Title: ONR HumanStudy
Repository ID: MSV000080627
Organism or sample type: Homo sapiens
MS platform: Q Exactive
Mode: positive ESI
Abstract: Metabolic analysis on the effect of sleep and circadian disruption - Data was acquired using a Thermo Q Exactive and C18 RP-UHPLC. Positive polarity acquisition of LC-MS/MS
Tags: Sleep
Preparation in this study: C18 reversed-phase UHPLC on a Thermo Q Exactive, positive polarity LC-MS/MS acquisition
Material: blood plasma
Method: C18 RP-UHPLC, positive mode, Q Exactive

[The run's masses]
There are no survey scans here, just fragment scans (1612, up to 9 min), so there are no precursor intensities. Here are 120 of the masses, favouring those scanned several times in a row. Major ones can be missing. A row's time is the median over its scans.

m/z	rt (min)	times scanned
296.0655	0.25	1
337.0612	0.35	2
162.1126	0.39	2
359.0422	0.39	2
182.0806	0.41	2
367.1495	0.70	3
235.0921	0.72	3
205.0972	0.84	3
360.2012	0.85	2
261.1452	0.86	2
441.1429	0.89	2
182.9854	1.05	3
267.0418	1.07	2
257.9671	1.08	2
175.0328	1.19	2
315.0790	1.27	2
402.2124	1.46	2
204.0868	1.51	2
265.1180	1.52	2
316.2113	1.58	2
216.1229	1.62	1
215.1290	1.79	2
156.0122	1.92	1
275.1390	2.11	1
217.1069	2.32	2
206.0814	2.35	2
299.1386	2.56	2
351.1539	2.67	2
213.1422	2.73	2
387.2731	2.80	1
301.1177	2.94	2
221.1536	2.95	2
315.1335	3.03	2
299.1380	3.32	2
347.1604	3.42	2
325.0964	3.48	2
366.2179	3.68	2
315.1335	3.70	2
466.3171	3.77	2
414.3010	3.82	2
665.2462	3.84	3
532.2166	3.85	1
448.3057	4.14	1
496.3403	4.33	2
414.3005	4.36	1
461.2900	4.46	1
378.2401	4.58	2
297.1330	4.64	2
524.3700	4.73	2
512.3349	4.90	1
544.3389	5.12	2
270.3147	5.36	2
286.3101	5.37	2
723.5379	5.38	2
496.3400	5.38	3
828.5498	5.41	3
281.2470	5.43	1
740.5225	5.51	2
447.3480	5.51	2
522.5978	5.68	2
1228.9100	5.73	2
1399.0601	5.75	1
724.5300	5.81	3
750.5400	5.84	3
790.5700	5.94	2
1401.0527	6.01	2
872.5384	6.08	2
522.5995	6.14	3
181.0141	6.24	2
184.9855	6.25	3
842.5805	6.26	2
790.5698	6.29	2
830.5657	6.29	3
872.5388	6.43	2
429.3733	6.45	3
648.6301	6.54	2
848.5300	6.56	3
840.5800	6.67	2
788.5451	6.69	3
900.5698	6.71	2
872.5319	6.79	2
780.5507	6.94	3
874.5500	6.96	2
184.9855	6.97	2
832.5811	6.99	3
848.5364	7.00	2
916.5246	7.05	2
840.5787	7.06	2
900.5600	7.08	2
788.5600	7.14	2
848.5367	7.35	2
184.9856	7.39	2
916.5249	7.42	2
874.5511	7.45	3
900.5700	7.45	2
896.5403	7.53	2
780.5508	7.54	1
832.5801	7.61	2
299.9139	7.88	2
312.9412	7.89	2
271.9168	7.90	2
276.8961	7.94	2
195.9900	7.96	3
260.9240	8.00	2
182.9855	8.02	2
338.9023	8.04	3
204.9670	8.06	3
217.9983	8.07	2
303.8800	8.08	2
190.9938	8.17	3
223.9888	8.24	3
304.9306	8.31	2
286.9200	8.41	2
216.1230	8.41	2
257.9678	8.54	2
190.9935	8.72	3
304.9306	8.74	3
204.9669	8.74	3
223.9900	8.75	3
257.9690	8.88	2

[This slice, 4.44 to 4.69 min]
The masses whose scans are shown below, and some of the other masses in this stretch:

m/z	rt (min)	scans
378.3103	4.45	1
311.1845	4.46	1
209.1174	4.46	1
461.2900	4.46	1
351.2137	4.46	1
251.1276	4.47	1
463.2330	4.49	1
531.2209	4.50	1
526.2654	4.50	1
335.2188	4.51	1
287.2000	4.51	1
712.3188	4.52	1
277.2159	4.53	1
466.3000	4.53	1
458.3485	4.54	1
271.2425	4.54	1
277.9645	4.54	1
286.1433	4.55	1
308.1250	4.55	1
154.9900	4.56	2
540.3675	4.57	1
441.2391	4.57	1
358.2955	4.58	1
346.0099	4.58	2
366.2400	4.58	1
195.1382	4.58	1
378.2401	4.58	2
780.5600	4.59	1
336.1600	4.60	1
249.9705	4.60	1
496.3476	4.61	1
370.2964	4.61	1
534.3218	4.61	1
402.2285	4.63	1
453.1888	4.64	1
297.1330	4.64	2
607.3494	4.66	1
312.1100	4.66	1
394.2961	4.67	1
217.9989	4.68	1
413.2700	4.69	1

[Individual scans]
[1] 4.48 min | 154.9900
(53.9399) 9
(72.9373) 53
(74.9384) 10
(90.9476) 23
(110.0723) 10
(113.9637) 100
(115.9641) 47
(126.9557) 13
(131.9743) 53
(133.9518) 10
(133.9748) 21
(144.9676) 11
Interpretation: Reads as inorganic or metal-containing ion. (p = 0.80)

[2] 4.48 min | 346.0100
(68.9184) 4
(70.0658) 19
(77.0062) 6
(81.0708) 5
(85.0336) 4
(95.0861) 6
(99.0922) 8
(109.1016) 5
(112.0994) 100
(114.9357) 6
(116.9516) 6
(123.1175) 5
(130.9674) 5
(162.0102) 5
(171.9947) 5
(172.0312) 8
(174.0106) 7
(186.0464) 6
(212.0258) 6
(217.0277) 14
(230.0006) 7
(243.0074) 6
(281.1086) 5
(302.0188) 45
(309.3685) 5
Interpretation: Probably not a sample metabolite as such: iron adduct ion, FeC10H14N2O8+. A better scan would help confirm this. (p = 0.70)

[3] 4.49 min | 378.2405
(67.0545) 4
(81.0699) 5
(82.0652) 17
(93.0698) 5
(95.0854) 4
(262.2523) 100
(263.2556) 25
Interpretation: Peaks explained: 95.0854 C7H11+, 93.0698 C7H9+, 82.0652 C5H8N+, 81.0699 C6H9+, 67.0545 C5H7+. Composition C18H37NO5P+; not identified further.

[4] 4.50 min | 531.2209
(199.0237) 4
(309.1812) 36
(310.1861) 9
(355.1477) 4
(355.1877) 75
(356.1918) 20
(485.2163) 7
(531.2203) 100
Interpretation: Losses from the precursor: C6H8O6 to 355.1877. Fragments: 355.1877 C20H28NaO4+, 309.1812 C19H26NaO2+. Ion C26H36NaO10+, likely [M+Na]+ of C26H36O10; structure open. (p = 0.90)

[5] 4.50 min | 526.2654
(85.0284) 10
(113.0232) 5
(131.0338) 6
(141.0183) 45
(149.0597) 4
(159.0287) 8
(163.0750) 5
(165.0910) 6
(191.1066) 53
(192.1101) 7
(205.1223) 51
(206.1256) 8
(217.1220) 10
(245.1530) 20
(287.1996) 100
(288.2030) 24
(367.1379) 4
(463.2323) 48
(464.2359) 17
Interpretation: Elutes with scan 4, and together they fit one molecule, C26H36O10, as [M+Na]+ there and [M+NH4]+ here. That would make the ion C26H40NO10+.

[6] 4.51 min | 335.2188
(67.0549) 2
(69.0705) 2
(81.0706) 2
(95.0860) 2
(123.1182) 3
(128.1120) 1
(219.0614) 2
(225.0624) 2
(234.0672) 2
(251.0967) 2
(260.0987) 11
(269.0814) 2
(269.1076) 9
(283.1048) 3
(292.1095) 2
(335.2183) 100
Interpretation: Best ion formula, uncertain: C18H32NaO4+. A better scan would help confirm this.

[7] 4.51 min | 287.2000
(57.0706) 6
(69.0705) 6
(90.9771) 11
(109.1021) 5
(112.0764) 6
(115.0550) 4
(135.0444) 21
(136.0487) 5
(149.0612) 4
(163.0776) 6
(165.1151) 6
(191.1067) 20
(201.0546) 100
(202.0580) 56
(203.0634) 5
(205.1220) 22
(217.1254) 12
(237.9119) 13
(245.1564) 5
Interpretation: Best ion formula, uncertain: C19H27O2+. A better scan would help confirm this. Much of the strong signal is not assigned to this ion.

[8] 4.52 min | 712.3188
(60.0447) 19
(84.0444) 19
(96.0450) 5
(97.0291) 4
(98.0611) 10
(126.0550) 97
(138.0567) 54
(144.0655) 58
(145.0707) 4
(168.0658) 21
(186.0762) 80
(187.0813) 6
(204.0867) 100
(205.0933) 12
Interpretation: Small ions: 168.0658 C8H10NO3+, 144.0655 C6H10NO3+, 96.0450 C5H6NO+, 84.0444 C4H6NO+, 60.0447 C2H6NO+. Formula: undetermined. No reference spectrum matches.

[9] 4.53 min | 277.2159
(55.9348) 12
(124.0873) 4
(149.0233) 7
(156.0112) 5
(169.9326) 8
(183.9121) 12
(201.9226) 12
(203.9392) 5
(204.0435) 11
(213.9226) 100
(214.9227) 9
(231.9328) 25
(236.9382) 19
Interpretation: Best ion formula, uncertain: C18H29O2+. Much of the strong signal is not assigned to this ion.

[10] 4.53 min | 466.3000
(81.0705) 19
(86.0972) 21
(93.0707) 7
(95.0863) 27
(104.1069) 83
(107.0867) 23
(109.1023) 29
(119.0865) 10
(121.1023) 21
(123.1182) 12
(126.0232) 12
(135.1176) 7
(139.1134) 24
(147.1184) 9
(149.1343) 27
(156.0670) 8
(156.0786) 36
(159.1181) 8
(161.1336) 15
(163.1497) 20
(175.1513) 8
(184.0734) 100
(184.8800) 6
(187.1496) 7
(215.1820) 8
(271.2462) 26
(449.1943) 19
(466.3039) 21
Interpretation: Small ions: 119.0865 C9H11+, 104.1069 C5H14NO+, 95.0863 C7H11+, 86.0972 C5H12N+, 81.0705 C6H9+. Formula: undetermined. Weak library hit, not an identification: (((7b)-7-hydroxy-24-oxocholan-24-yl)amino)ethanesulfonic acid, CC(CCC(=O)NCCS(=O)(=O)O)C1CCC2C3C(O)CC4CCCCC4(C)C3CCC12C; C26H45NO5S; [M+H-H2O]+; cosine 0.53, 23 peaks.

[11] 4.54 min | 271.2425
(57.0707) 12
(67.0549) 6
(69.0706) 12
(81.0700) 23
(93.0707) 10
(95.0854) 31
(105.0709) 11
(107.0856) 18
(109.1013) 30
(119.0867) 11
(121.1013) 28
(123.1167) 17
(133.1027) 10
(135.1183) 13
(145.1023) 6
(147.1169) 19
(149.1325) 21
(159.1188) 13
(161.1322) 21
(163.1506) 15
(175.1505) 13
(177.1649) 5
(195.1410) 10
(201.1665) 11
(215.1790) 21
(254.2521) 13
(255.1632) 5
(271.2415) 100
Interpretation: Fragments: 121.1013 C9H13+, 109.1013 C8H13+, 95.0854 C7H11+, 81.0700 C6H9+. Composition C20H31+; not identified further. (p = 1.00)

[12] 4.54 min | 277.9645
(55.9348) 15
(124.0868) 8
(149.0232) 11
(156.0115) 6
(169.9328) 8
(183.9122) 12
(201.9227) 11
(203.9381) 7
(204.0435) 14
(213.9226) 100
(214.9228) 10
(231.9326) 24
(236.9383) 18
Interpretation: Reads as inorganic or metal-containing ion. (p = 0.80)

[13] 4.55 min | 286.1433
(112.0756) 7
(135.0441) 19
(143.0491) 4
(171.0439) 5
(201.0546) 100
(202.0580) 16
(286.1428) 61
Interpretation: Fragments: 201.0546 C12H9O3+, 171.0439 C11H7O2+, 135.0441 C8H7O2+, 112.0756 C6H10NO+. Level 2: Piperine | C17H19NO3 | [M+H]+ | O=C(C=CC=Cc1ccc2c(c1)OCO2)N1CCCCC1. (Alkaloids and derivatives)

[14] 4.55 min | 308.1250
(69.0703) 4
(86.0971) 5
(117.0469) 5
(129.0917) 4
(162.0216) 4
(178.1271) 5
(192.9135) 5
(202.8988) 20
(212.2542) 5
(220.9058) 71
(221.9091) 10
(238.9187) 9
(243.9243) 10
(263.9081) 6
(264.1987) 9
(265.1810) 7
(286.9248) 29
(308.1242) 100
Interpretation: Comes out with scan 13, and together they fit one molecule, C17H19NO3, as [M+H]+ there and [M+Na]+ here. So this ion is probably C17H19NNaO3+.

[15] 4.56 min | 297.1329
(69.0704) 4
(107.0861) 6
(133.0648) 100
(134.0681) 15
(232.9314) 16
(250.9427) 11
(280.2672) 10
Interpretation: Fragments: 133.0648 C9H9O+, 107.0861 C8H11+, 69.0704 C5H9+. Ion C15H21O6+, likely [M+H]+ of C15H20O6; structure open. (p = 0.83)

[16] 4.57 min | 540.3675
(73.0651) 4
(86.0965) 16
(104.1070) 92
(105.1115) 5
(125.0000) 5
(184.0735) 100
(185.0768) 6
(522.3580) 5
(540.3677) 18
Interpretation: Fragments: 522.3580 C26H53NO7P+, 184.0735 C5H15NO4P+, 125.0000 C2H6O4P+, 104.1070 C5H14NO+, 86.0965 C5H12N+, 73.0651 C4H9O+. Ion C26H55NO8P+, likely [M+H]+ of C26H54NO8P; structure open. (p = 0.93) Class: Glycerophospholipids.

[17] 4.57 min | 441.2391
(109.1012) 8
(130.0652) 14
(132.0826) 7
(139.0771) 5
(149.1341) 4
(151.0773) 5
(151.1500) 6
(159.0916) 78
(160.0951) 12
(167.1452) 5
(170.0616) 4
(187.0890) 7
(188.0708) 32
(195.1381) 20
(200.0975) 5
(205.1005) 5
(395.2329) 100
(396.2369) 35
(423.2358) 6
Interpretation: Losses from the precursor: CH2O2 to 395.2329. Small ions: 159.0916 C10H11N2+, 130.0652 C9H8N+, 109.1012 C8H13+. Formula: undetermined. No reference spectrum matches.

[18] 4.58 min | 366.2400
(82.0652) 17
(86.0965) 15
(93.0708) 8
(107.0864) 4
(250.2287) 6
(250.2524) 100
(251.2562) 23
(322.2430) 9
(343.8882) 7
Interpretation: Assigned product ions: 93.0708 C7H9+, 86.0965 C5H12N+, 82.0652 C5H8N+. Ion C17H37NO5P+, likely [M+H]+ of C17H36NO5P; structure open.

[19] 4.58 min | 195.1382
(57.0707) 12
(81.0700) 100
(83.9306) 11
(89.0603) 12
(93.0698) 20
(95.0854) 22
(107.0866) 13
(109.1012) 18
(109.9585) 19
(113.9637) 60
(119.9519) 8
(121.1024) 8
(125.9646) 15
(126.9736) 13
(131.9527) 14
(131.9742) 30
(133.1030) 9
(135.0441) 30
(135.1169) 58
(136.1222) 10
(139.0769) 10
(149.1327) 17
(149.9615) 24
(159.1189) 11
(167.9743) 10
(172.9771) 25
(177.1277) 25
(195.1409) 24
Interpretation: Losses from the precursor: H2O to 177.1277, CH2O2 to 149.1327, C2H4O2 to 135.1169. Peaks explained: 135.1169 C10H15+, 81.0700 C6H9+. Ion C12H19O2+, likely [M+H]+ of C12H18O2; structure open.

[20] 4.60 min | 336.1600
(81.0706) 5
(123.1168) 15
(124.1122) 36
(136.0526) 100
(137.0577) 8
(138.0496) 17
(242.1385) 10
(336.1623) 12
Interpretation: Small ions: 124.1122 C8H14N+, 123.1168 C9H15+, 81.0706 C6H9+. Formula: undetermined. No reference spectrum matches.

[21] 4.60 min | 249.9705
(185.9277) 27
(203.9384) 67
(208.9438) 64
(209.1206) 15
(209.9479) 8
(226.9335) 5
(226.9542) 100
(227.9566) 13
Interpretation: Reads as inorganic or metal-containing ion. (p = 0.80)

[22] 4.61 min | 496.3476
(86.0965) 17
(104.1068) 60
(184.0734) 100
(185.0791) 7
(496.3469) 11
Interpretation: Small ions: 104.1068 C5H14NO+, 86.0965 C5H12N+. Formula: undetermined. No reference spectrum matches.

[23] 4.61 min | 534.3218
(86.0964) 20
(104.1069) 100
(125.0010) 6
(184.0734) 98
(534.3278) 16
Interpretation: Fragments: 184.0734 C5H15NO4P+, 104.1069 C5H14NO+, 86.0964 C5H12N+. Likely the lipid PC 18:2 (C26H48NO8P, [M+H]+). (p = 0.88)

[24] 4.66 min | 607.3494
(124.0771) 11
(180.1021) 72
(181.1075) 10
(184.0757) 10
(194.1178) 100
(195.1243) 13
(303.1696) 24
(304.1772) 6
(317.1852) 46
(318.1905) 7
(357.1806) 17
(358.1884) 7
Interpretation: Assigned ions: 317.1852 C18H25N2O3+, 303.1696 C17H23N2O3+, 194.1178 C11H16NO2+, 180.1021 C10H14NO2+. Ion C34H47N4O6+, likely [M+H]+ of C34H46N4O6; structure open. (p = 0.96) Class: Tetrapyrroles and derivatives.

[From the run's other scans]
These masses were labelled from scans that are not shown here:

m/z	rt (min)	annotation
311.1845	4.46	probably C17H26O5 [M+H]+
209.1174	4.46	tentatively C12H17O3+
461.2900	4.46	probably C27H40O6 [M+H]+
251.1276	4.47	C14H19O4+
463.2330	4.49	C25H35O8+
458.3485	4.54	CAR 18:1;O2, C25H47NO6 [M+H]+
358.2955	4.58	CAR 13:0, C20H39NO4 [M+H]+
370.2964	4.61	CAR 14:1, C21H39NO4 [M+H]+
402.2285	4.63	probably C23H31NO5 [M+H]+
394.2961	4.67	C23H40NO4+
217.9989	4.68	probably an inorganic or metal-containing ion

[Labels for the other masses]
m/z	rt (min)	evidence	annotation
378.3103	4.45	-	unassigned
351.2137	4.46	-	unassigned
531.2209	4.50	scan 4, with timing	probably [M+Na]+ of the molecule that gives 526.2654 (C26H36O10)
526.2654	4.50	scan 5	probably C26H36O10 [M+NH4]+
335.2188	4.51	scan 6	tentatively C18H32NaO4+
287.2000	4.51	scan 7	tentatively C19H27O2+ (the spectrum may be mixed)
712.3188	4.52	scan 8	unassigned
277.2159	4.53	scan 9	tentatively C18H29O2+ (the spectrum may be mixed)
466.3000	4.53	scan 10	unassigned
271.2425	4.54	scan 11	C20H31+
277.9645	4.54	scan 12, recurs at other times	probably an inorganic or metal-containing ion (perhaps background, or a peak's tail)
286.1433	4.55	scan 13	putatively Piperine, C17H19NO3 [M+H]+
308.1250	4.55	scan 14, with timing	probably [M+Na]+ of the molecule that gives 286.1433 (putatively Piperine)
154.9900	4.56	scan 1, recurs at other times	probably an inorganic or metal-containing ion (perhaps background, or a peak's tail)
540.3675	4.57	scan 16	probably C26H54NO8P [M+H]+
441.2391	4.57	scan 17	unassigned
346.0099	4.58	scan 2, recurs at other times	probably an iron adduct ion (perhaps background, or a peak's tail)
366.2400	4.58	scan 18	probably C17H36NO5P [M+H]+
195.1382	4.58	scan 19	probably C12H18O2 [M+H]+
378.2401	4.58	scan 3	probably C18H37NO5P+
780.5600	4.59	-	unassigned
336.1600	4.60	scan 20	unassigned
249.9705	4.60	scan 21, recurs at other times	probably an inorganic or metal-containing ion (perhaps background, or a peak's tail)
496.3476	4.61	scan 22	unassigned
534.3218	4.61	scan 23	likely PC 18:2, C26H48NO8P [M+H]+
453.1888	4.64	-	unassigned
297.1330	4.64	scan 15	probably C15H20O6 [M+H]+
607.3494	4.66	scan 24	probably C34H46N4O6 [M+H]+
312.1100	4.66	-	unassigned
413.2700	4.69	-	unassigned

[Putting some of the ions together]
- At 4.50 min, 2 masses probably come from one molecule, C26H36O10: 526.2654 [M+NH4]+ and 531.2209 [M+Na]+.
- At 4.55 min, 2 masses probably come from one molecule, putatively Piperine (C17H19NO3): 286.1433 [M+H]+ and 308.1250 [M+Na]+.